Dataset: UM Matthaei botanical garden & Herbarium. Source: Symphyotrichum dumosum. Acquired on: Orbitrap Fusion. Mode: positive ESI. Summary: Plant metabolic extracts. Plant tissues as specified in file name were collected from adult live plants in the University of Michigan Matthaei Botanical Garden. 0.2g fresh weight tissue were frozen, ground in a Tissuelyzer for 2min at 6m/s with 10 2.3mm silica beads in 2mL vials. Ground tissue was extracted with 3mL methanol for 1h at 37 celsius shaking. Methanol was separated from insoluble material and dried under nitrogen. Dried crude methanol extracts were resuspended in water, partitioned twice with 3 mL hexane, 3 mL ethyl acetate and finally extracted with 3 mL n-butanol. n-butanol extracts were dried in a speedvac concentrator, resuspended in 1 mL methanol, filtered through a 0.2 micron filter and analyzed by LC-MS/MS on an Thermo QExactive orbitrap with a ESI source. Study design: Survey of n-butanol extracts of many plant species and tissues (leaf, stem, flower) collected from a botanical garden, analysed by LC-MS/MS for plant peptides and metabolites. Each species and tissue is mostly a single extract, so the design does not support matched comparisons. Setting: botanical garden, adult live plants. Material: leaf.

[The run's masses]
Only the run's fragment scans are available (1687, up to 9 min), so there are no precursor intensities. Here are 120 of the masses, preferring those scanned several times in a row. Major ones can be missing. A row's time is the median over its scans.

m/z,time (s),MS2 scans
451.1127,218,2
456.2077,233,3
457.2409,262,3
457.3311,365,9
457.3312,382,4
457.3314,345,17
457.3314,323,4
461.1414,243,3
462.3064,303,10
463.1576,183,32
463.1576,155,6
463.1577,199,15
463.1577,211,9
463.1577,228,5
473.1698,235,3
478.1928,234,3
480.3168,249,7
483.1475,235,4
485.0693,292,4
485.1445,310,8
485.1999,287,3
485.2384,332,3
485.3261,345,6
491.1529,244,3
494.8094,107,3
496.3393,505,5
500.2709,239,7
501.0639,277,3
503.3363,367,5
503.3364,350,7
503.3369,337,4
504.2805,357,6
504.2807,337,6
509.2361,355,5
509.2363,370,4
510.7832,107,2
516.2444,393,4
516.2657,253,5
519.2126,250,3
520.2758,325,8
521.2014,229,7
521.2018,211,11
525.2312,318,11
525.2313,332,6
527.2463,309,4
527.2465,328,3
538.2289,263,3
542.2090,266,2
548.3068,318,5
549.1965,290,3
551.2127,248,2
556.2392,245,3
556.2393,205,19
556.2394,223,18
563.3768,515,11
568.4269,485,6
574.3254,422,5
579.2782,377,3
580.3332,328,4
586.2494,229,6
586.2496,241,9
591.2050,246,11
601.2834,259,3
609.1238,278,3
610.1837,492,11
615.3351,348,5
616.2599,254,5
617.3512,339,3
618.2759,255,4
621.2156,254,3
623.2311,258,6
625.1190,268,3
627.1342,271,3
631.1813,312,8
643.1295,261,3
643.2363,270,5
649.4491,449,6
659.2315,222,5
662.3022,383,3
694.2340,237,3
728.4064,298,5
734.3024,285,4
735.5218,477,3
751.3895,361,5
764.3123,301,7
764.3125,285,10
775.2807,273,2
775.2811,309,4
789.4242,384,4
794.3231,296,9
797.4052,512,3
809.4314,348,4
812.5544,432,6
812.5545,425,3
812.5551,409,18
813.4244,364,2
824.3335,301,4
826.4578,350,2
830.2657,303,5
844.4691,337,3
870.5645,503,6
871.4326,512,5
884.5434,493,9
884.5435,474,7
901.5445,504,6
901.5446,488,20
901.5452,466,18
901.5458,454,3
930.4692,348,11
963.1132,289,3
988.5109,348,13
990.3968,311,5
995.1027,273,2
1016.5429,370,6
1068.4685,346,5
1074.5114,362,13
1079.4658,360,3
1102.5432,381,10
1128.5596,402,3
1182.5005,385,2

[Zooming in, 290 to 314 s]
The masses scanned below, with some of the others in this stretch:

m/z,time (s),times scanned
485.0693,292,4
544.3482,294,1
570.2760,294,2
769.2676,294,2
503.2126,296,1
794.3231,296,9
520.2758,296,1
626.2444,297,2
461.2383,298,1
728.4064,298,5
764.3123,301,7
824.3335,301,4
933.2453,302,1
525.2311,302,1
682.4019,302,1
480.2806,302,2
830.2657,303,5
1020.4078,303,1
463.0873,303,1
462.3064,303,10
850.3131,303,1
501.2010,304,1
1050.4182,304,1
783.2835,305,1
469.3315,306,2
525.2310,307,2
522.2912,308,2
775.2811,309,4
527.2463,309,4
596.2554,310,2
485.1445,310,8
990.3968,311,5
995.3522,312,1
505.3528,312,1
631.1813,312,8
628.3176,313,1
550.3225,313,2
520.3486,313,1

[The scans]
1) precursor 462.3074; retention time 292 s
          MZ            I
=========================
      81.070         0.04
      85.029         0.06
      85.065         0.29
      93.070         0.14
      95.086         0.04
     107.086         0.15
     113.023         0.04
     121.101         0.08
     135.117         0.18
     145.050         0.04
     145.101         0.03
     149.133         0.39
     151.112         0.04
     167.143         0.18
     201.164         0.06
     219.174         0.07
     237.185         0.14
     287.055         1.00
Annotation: Ion C23H44NO8+, likely [M+NH4]+ of C23H40O8; structure open. A better scan would help confirm this. Confidence 0.72.
Peak assignments:
81.070 C6H9+
85.029 C4H5O2+
85.065 C5H9O+
93.070 C7H9+
107.086 C8H11+
113.023 C5H5O3+
121.101 C9H13+
135.117 C10H15+
149.133 C11H17+
151.112 C10H15O+
167.143 C11H19O+
201.164 C15H21+
219.174 C15H23O+
237.185 C15H25O2+

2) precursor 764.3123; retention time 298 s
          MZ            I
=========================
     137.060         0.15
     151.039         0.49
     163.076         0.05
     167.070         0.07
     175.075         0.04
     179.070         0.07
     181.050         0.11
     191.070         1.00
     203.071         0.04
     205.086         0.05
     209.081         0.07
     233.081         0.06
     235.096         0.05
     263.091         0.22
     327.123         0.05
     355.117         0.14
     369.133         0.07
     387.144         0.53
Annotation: Tentatively COc1cc(C2OC(c3cc(OC)c(OC(CO)C(O)c4ccc(OC5OC(CO)C(O)C(O)C5O)c(OC)c4)c(OC)c3)C3COCC23)ccc1O or a related isomer (C37H46O16, [M+NH4]+). Confidence 0.52. Likely class: Lignan glycosides.
Peak assignments:
137.060 C8H9O2+
151.039 C8H7O3+
163.076 C10H11O2+
167.070 C9H11O3+
179.070 C10H11O3+
181.050 C9H9O4+
191.070 C11H11O3+
203.071 C12H11O3+
205.086 C12H13O3+
209.081 C11H13O4+
233.081 C13H13O4+
235.096 C13H15O4+
263.091 C14H15O5+
327.123 C19H19O5+
355.117 C20H19O6+
369.133 C21H21O6+
387.144 C21H23O7+

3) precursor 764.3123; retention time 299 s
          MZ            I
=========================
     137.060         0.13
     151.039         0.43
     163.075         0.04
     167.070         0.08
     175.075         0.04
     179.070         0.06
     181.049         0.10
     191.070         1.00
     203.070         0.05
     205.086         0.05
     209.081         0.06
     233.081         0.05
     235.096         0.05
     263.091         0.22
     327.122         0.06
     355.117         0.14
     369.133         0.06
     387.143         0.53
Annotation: Tentatively COc1cc(C2OC(c3cc(OC)c(OC(CO)C(O)c4ccc(OC5OC(CO)C(O)C(O)C5O)c(OC)c4)c(OC)c3)C3COCC23)ccc1O or a related isomer (C37H46O16, [M+NH4]+). Confidence 0.52. Likely class: Lignan glycosides.
Peak assignments:
137.060 C8H9O2+
151.039 C8H7O3+
167.070 C9H11O3+
179.070 C10H11O3+
181.049 C9H9O4+
191.070 C11H11O3+
203.070 C12H11O3+
205.086 C12H13O3+
209.081 C11H13O4+
233.081 C13H13O4+
235.096 C13H15O4+
263.091 C14H15O5+
327.122 C19H19O5+
355.117 C20H19O6+
369.133 C21H21O6+
387.143 C21H23O7+

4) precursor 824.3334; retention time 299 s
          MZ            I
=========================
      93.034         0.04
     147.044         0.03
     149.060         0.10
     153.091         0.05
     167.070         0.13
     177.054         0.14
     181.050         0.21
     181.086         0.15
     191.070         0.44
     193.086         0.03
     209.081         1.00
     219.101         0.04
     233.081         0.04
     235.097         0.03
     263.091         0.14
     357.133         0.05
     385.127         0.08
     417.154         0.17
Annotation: Ion C39H54NO18+, likely [M+NH4]+ of C39H50O18; structure open. Confidence 0.98. Likely class: Lignan glycosides.
Ranked candidates for C39H50O18 [M+NH4]+:
COc1cc(C2OCC3C(c4cc(OC)c(OC(CO)C(O)c5cc(OC)c(OC6OC(CO)C(O)C(O)C6O)c(OC)c5)c(OC)c4)OCC23)cc(OC)c1O: 9%
COc1cc(C(O)C(CO)Oc2c(OC)cc(C3OCC4C(c5cc(OC)c(OC6OC(CO)C(O)C(O)C6O)c(OC)c5)OCC34)cc2OC)cc(OC)c1O: 7%
other: 84%
Peak assignments:
149.060 C9H9O2+
153.091 C9H13O2+
167.070 C9H11O3+
177.054 C10H9O3+
181.050 C9H9O4+
181.086 C10H13O3+
191.070 C11H11O3+
209.081 C11H13O4+
233.081 C13H13O4+
263.091 C14H15O5+
357.133 C20H21O6+
385.127 C21H21O7+
417.154 C22H25O8+

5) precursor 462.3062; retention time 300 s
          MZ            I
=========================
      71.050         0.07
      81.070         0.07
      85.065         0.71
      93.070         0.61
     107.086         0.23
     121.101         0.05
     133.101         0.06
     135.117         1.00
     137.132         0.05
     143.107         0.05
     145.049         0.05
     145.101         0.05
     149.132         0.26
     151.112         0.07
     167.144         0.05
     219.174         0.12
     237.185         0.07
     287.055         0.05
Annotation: Ion C23H44NO8+, likely [M+NH4]+ of C23H40O8; structure open. Confidence 0.85.
Peak assignments:
71.050 C4H7O+
81.070 C6H9+
85.065 C5H9O+
93.070 C7H9+
107.086 C8H11+
121.101 C9H13+
133.101 C10H13+
135.117 C10H15+
137.132 C10H17+
143.107 C8H15O2+
145.049 C6H9O4+
145.101 C11H13+
149.132 C11H17+
151.112 C10H15O+
167.144 C11H19O+
219.174 C15H23O+
237.185 C15H25O2+

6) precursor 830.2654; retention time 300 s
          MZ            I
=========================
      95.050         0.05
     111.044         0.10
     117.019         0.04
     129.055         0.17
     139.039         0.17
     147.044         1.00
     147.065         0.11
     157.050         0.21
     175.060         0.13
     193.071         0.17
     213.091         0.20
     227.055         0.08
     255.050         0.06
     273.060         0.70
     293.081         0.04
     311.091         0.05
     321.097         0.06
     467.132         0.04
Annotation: Ion formula probably C43H44NO16+. Confidence 0.65.
Peak assignments:
95.050 C6H7O+
111.044 C6H7O2+
117.019 C4H5O4+
129.055 C6H9O3+
139.039 C7H7O3+
147.044 C9H7O2+
147.065 C6H11O4+
157.050 C7H9O4+
175.060 C7H11O5+
193.071 C7H13O6+
213.091 C14H13O2+
227.055 C10H11O6+
255.050 C11H11O7+
273.060 C11H13O8+
293.081 C18H13O4+
311.091 C18H15O5+
321.097 C16H17O7+
467.132 C25H23O9+

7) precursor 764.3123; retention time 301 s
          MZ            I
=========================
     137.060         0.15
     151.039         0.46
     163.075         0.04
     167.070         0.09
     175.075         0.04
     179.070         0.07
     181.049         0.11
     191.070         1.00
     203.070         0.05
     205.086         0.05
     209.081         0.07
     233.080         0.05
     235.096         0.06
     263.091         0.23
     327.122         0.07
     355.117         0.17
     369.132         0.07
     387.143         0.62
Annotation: Tentatively COc1cc(C2OC(c3cc(OC)c(OC(CO)C(O)c4ccc(OC5OC(CO)C(O)C(O)C5O)c(OC)c4)c(OC)c3)C3COCC23)ccc1O or a related isomer (C37H46O16, [M+NH4]+). Confidence 0.52. Likely class: Lignan glycosides.
Peak assignments:
137.060 C8H9O2+
151.039 C8H7O3+
163.075 C10H11O2+
167.070 C9H11O3+
175.075 C11H11O2+
179.070 C10H11O3+
181.049 C9H9O4+
191.070 C11H11O3+
203.070 C12H11O3+
205.086 C12H13O3+
209.081 C11H13O4+
233.080 C13H13O4+
235.096 C13H15O4+
263.091 C14H15O5+
327.122 C19H19O5+
355.117 C20H19O6+
369.132 C21H21O6+
387.143 C21H23O7+

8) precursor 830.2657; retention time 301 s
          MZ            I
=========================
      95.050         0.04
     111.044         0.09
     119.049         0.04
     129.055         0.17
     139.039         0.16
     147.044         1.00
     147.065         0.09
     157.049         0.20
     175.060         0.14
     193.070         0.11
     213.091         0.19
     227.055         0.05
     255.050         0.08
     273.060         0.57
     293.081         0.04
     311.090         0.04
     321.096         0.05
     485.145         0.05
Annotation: Ion formula probably C43H44NO16+. Confidence 0.65.
Peak assignments:
111.044 C6H7O2+
119.049 C8H7O+
129.055 C6H9O3+
139.039 C7H7O3+
147.044 C9H7O2+
147.065 C6H11O4+
157.049 C7H9O4+
175.060 C7H11O5+
193.070 C7H13O6+
213.091 C14H13O2+
227.055 C10H11O6+
255.050 C11H11O7+
273.060 C11H13O8+
293.081 C18H13O4+
321.096 C16H17O7+
485.145 C25H25O10+

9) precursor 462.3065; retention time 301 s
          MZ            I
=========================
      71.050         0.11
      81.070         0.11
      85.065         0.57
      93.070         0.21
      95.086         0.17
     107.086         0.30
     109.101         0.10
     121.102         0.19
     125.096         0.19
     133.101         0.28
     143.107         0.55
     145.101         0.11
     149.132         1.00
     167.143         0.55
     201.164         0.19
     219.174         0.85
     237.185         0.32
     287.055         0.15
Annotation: Ion C23H44NO8+, likely [M+NH4]+ of C23H40O8; structure open. Confidence 0.79.
Peak assignments:
71.050 C4H7O+
81.070 C6H9+
85.065 C5H9O+
93.070 C7H9+
95.086 C7H11+
107.086 C8H11+
109.101 C8H13+
121.102 C9H13+
125.096 C8H13O+
133.101 C10H13+
143.107 C8H15O2+
145.101 C11H13+
149.132 C11H17+
167.143 C11H19O+
201.164 C15H21+
219.174 C15H23O+
237.185 C15H25O2+

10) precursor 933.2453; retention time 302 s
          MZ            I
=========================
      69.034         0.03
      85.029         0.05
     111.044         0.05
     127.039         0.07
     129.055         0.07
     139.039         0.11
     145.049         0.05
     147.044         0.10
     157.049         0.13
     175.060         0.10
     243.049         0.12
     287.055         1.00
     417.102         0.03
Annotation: Ion formula C46H45O21+; adduct and structure open. A better scan would help confirm this. Confidence 0.92.
Peak assignments:
85.029 C4H5O2+
111.044 C6H7O2+
127.039 C6H7O3+
129.055 C6H9O3+
139.039 C7H7O3+
145.049 C6H9O4+
147.044 C9H7O2+
157.049 C7H9O4+
175.060 C7H11O5+
243.049 C10H11O7+
287.055 C15H11O6+

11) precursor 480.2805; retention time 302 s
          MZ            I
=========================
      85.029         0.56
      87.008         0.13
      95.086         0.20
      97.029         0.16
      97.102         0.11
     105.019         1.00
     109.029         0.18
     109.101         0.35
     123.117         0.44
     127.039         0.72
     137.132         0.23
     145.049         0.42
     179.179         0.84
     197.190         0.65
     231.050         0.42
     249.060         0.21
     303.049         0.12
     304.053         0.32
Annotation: Ion C22H42NO10+, likely [M+NH4]+ of C22H38O10; structure open. Confidence 0.98.
Peak assignments:
85.029 C4H5O2+
87.008 C3H3O3+
95.086 C7H11+
97.029 C5H5O2+
97.102 C7H13+
105.019 C3H5O4+
109.029 C6H5O2+
109.101 C8H13+
123.117 C9H15+
127.039 C6H7O3+
137.132 C10H17+
145.049 C6H9O4+
179.179 C13H23+
197.190 C13H25O+
231.050 C9H11O7+
249.060 C9H13O8+

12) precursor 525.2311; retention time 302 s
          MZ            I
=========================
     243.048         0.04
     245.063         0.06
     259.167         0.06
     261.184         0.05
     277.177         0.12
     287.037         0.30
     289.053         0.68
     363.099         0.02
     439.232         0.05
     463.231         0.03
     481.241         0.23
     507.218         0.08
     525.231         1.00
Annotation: Ion C24H38NaO11+, likely [M+Na]+ of C24H38O11; structure open. Confidence 0.93.
Peak assignments:
243.048 C8H12NaO7+
245.063 C8H14NaO7+
259.167 C15H24NaO2+
261.184 C15H26NaO2+
277.177 C15H26NaO3+
287.037 C9H12NaO9+
289.053 C9H14NaO9+
439.232 C21H36NaO8+ (loss of C3H2O3)
463.231 C23H36NaO8+ (loss of CH2O3)
481.241 C23H38NaO9+ (loss of CO2)
525.231 C24H38NaO11+ precursor

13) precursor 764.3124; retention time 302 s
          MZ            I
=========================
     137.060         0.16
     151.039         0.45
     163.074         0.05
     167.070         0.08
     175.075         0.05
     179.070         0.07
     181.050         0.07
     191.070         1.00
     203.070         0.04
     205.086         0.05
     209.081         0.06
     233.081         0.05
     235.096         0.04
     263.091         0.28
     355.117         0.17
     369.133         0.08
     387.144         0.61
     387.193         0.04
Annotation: Tentatively COc1cc(C2OC(c3cc(OC)c(OC(CO)C(O)c4ccc(OC5OC(CO)C(O)C(O)C5O)c(OC)c4)c(OC)c3)C3COCC23)ccc1O or a related isomer (C37H46O16, [M+NH4]+). Confidence 0.52. Likely class: Lignan glycosides.
Peak assignments:
137.060 C8H9O2+
151.039 C8H7O3+
167.070 C9H11O3+
175.075 C11H11O2+
179.070 C10H11O3+
181.050 C9H9O4+
191.070 C11H11O3+
205.086 C12H13O3+
209.081 C11H13O4+
233.081 C13H13O4+
235.096 C13H15O4+
263.091 C14H15O5+
355.117 C20H19O6+
369.133 C21H21O6+
387.144 C21H23O7+

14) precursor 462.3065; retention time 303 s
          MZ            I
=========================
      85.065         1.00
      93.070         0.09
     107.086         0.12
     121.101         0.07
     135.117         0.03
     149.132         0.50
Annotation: Ion C23H44NO8+, likely [M+NH4]+ of C23H40O8; structure open. Confidence 0.77.
Peak assignments:
85.065 C5H9O+
93.070 C7H9+
107.086 C8H11+
121.101 C9H13+
149.132 C11H17+

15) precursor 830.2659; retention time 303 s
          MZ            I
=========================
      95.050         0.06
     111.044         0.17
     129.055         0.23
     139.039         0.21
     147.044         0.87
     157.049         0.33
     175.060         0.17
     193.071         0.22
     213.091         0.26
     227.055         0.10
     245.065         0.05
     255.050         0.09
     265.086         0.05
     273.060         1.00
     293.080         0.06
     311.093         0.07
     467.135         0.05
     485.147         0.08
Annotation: Ion formula probably C43H44NO16+. Confidence 0.65.
Peak assignments:
95.050 C6H7O+
111.044 C6H7O2+
129.055 C6H9O3+
139.039 C7H7O3+
147.044 C9H7O2+
157.049 C7H9O4+
175.060 C7H11O5+
193.071 C7H13O6+
213.091 C14H13O2+
227.055 C10H11O6+
245.065 C10H13O7+
255.050 C11H11O7+
265.086 C17H13O3+
273.060 C11H13O8+
293.080 C18H13O4+
311.093 C18H15O5+
467.135 C25H23O9+

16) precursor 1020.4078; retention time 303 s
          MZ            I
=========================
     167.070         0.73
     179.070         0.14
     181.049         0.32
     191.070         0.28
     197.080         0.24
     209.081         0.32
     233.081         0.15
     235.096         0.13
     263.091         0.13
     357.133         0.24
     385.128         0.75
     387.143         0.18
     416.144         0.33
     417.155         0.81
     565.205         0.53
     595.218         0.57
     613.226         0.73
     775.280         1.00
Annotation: Ion formula C49H66NO22+; adduct and structure open. Confidence 0.99.
Peak assignments:
167.070 C9H11O3+
179.070 C10H11O3+
181.049 C9H9O4+
191.070 C11H11O3+
197.080 C10H13O4+
209.081 C11H13O4+
233.081 C13H13O4+
235.096 C13H15O4+
263.091 C14H15O5+
357.133 C20H21O6+
385.128 C21H21O7+
387.143 C21H23O7+
416.144 C32H18N+
417.155 C22H25O8+
565.205 C31H33O10+
595.218 C32H35O11+
613.226 C32H37O12+
775.280 C38H47O17+

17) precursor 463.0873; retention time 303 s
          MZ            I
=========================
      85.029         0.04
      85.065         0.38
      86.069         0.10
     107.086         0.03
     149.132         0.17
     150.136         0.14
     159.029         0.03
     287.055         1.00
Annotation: [M+H]+ of C21H18O12. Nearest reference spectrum Kaempferol 3-glucuronide, O=C(O)C1OC(Oc2c(-c3ccc(O)cc3)oc3cc(O)cc(O)c3c2=O)C(O)C(O)C1O; the fit is partial, so an isomer is as likely. (Flavonoids).
Peak assignments:
85.029 C4H5O2+
159.029 C6H7O5+
287.055 C15H11O6+

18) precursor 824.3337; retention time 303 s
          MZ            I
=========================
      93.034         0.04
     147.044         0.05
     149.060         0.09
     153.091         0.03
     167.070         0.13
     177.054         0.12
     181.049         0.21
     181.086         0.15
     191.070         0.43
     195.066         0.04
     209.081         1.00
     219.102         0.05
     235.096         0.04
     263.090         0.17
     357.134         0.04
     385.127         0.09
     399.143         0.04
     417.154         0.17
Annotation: Ion C39H54NO18+, likely [M+NH4]+ of C39H50O18; structure open. Confidence 0.98. Likely class: Lignan glycosides.
Ranked candidates for C39H50O18 [M+NH4]+:
COc1cc(C2OCC3C(c4cc(OC)c(OC(CO)C(O)c5cc(OC)c(OC6OC(CO)C(O)C(O)C6O)c(OC)c5)c(OC)c4)OCC23)cc(OC)c1O: 9%
COc1cc(C(O)C(CO)Oc2c(OC)cc(C3OCC4C(c5cc(OC)c(OC6OC(CO)C(O)C(O)C6O)c(OC)c5)OCC34)cc2OC)cc(OC)c1O: 7%
other: 84%
Peak assignments:
147.044 C9H7O2+
149.060 C9H9O2+
167.070 C9H11O3+
177.054 C10H9O3+
181.049 C9H9O4+
181.086 C10H13O3+
191.070 C11H11O3+
209.081 C11H13O4+
219.102 C13H15O3+
235.096 C13H15O4+
263.090 C14H15O5+
385.127 C21H21O7+
417.154 C22H25O8+

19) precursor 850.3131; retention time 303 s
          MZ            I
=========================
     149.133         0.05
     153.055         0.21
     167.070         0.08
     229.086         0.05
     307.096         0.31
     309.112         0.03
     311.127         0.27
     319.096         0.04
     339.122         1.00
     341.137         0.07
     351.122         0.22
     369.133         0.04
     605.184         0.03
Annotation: Ion C40H52NO19+, likely [M+NH4]+ of C40H48O19; structure open. Confidence 0.93.
Peak assignments:
149.133 C11H17+
153.055 C8H9O3+
167.070 C9H11O3+
229.086 C14H13O3+
307.096 C19H15O4+
311.127 C19H19O4+
339.122 C20H19O5+
341.137 C20H21O5+
351.122 C21H19O5+
369.133 C21H21O6+

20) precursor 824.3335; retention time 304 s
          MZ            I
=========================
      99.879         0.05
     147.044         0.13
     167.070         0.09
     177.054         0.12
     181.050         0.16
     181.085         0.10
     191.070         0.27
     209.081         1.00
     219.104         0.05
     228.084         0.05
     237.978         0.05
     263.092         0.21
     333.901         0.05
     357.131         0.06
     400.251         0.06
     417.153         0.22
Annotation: Ion C39H54NO18+, likely [M+NH4]+ of C39H50O18; structure open. Confidence 0.95. Likely class: Lignan glycosides.
Ranked candidates for C39H50O18 [M+NH4]+:
COc1cc(C2OCC3C(c4cc(OC)c(OC(CO)C(O)c5cc(OC)c(OC6OC(CO)C(O)C(O)C6O)c(OC)c5)c(OC)c4)OCC23)cc(OC)c1O: 9%
COc1cc(C(O)C(CO)Oc2c(OC)cc(C3OCC4C(c5cc(OC)c(OC6OC(CO)C(O)C(O)C6O)c(OC)c5)OCC34)cc2OC)cc(OC)c1O: 7%
other: 84%
Peak assignments:
147.044 C9H7O2+
167.070 C9H11O3+
177.054 C10H9O3+
181.050 C9H9O4+
181.085 C10H13O3+
191.070 C11H11O3+
209.081 C11H13O4+
263.092 C14H15O5+
417.153 C22H25O8+

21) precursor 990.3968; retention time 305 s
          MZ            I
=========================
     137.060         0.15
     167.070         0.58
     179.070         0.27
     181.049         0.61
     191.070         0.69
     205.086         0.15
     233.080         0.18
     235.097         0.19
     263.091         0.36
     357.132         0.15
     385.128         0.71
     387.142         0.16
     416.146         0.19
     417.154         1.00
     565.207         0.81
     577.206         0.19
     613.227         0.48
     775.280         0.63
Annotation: Ion C48H64NO21+, likely [M+NH4]+ of C48H60O21; structure open. Confidence 0.95. Likely class: Lignan glycosides.
Peak assignments:
137.060 C8H9O2+
167.070 C9H11O3+
179.070 C10H11O3+
181.049 C9H9O4+
191.070 C11H11O3+
205.086 C12H13O3+
233.080 C13H13O4+
235.097 C13H15O4+
263.091 C14H15O5+
357.132 C20H21O6+
385.128 C21H21O7+
387.142 C21H23O7+
416.146 C22H24O8+•
417.154 C22H25O8+
565.207 C31H33O10+
577.206 C32H33O10+
613.227 C32H37O12+
775.280 C38H47O17+

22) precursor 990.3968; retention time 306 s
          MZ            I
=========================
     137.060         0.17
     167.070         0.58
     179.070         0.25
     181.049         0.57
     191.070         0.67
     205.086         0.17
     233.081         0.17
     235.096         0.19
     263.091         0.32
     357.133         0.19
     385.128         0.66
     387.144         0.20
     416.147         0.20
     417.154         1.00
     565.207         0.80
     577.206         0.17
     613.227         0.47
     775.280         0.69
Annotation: Ion C48H64NO21+, likely [M+NH4]+ of C48H60O21; structure open. Confidence 0.95. Likely class: Lignan glycosides.
Peak assignments:
137.060 C8H9O2+
167.070 C9H11O3+
179.070 C10H11O3+
181.049 C9H9O4+
191.070 C11H11O3+
205.086 C12H13O3+
233.081 C13H13O4+
235.096 C13H15O4+
263.091 C14H15O5+
357.133 C20H21O6+
385.128 C21H21O7+
387.144 C21H23O7+
416.147 C22H24O8+•
417.154 C22H25O8+
565.207 C31H33O10+
577.206 C32H33O10+
613.227 C32H37O12+
775.280 C38H47O17+

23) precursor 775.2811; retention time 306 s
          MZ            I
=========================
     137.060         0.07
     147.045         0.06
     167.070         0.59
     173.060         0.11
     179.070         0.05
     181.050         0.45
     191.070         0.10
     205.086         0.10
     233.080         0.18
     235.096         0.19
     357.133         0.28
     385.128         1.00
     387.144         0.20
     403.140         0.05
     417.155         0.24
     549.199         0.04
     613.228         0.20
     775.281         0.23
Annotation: Ion formula C38H47O17+; adduct and structure open. Confidence 0.97. Likely class: Lignan glycosides.
Peak assignments:
137.060 C8H9O2+
147.045 C9H7O2+
167.070 C9H11O3+
173.060 C11H9O2+
179.070 C10H11O3+
181.050 C9H9O4+
191.070 C11H11O3+
205.086 C12H13O3+
233.080 C13H13O4+
235.096 C13H15O4+
357.133 C20H21O6+
385.128 C21H21O7+
387.144 C21H23O7+
403.140 C21H23O8+
417.155 C22H25O8+
549.199 C27H33O12+
613.228 C32H37O12+
775.281 C38H47O17+ precursor

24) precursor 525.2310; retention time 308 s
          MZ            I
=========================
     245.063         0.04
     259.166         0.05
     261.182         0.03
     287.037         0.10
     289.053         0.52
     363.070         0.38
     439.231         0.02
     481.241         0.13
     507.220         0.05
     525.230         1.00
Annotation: Ion C24H38NaO11+, likely [M+Na]+ of C24H38O11; structure open. Confidence 0.98.
Peak assignments:
245.063 C8H14NaO7+
259.166 C15H24NaO2+
261.182 C15H26NaO2+
287.037 C9H12NaO9+
289.053 C9H14NaO9+
481.241 C23H38NaO9+ (loss of CO2)
507.220 C24H36NaO10+ (loss of H2O)
525.230 C24H38NaO11+ precursor

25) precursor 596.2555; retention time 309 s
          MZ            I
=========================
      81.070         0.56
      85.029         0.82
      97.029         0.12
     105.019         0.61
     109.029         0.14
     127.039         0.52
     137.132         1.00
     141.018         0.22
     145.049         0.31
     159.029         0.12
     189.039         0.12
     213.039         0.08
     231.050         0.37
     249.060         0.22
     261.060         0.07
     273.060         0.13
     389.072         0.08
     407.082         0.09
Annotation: Ion C25H42NO15+, likely [M+NH4]+ of C25H38O15; structure open. Confidence 0.97.
Peak assignments:
81.070 C6H9+
85.029 C4H5O2+
97.029 C5H5O2+
105.019 C3H5O4+
109.029 C6H5O2+
127.039 C6H7O3+
137.132 C10H17+
141.018 C6H5O4+
145.049 C6H9O4+
159.029 C6H7O5+
189.039 C7H9O6+
213.039 C9H9O6+
231.050 C9H11O7+
249.060 C9H13O8+
261.060 C10H13O8+
273.060 C11H13O8+
407.082 C15H19O13+

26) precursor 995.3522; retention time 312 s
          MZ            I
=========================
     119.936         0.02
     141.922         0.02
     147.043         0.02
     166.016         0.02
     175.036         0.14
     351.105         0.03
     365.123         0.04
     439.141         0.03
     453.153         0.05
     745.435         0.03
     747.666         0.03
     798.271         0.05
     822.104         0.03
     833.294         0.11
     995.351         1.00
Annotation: Elutes with scan 21, and the two masses fit one molecule, C48H60O21, as [M+NH4]+ there and [M+Na]+ here. The ion is then C48H60NaO21+.
Ranked candidates for C48H60O21 [M+Na]+:
COc1cc(C(O)C(CO)Oc2c(OC)cc(C3OCC4C(c5cc(OC)c(OC(CO)C(O)c6ccc(OC7OC(CO)C(O)C(O)C7O)c(OC)c6)c(OC)c5)OCC34)cc2OC)ccc1O (in silico): 8%
COc1cc(C(O)C(CO)Oc2c(OC)cc(C3CC4OC(c5cc(OC)c(OC(CO)C(O)c6ccc(OC7OC(CO)C(O)C(O)C7O)c(OC)c6)c(OC)c5)CC4O3)cc2OC)ccc1O (in silico): 6%
other: 86%
Peak assignments:
147.043 C9H7O2+
175.036 C8H8NaO3+
351.105 C15H20NaO8+
365.123 C18H21O8+
995.351 C48H60NaO21+ precursor

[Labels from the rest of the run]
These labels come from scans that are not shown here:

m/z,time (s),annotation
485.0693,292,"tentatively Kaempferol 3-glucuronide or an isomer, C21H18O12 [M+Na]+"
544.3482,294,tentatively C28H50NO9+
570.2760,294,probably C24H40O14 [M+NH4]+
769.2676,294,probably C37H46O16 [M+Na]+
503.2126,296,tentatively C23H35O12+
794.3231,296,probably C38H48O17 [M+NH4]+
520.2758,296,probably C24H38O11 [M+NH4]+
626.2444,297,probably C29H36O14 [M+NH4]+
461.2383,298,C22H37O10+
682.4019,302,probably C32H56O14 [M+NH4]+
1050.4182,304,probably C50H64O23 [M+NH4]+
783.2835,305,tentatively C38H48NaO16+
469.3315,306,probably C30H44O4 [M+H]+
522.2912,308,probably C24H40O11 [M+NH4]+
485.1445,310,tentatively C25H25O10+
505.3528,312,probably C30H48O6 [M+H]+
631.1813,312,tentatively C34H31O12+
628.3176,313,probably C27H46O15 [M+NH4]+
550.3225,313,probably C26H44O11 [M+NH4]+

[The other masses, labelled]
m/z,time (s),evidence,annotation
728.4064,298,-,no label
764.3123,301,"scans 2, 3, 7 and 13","tentatively COc1cc(C2OC(c3cc(OC)c(OC(CO)C(O)c4ccc(OC5OC(CO)C(O)C(O)C5O)c(OC)c4)c(OC)c3)C3COCC23)ccc1O or an isomer, C37H46O16 [M+NH4]+"
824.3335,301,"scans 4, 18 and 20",probably C39H50O18 [M+NH4]+
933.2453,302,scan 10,probably C46H45O21+
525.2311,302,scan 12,probably C24H38O11 [M+Na]+
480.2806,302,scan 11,probably C22H38O10 [M+NH4]+
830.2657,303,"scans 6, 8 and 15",tentatively C43H44NO16+
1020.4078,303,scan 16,C49H66NO22+
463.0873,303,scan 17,"tentatively Kaempferol 3-glucuronide or an isomer, C21H18O12 [M+H]+"
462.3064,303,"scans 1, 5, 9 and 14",probably C23H40O8 [M+NH4]+
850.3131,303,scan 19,probably C40H48O19 [M+NH4]+
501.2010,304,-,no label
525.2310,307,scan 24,probably C24H38O11 [M+Na]+
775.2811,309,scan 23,C38H47O17+
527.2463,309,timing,probably [M+Na]+ of the molecule that gives 522.2912 (C24H40O11)
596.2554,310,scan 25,probably C25H38O15 [M+NH4]+
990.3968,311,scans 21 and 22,probably C48H60O21 [M+NH4]+
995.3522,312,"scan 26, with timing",probably [M+Na]+ of the molecule that gives 990.3968 (C48H60O21)
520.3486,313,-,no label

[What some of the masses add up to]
- At 308 s, 2 masses probably come from one molecule, C24H40O11: 522.2912 [M+NH4]+ and 527.2463 [M+Na]+.
- At 311 s, 2 masses probably come from one molecule, C48H60O21: 990.3968 [M+NH4]+ and 995.3522 [M+Na]+.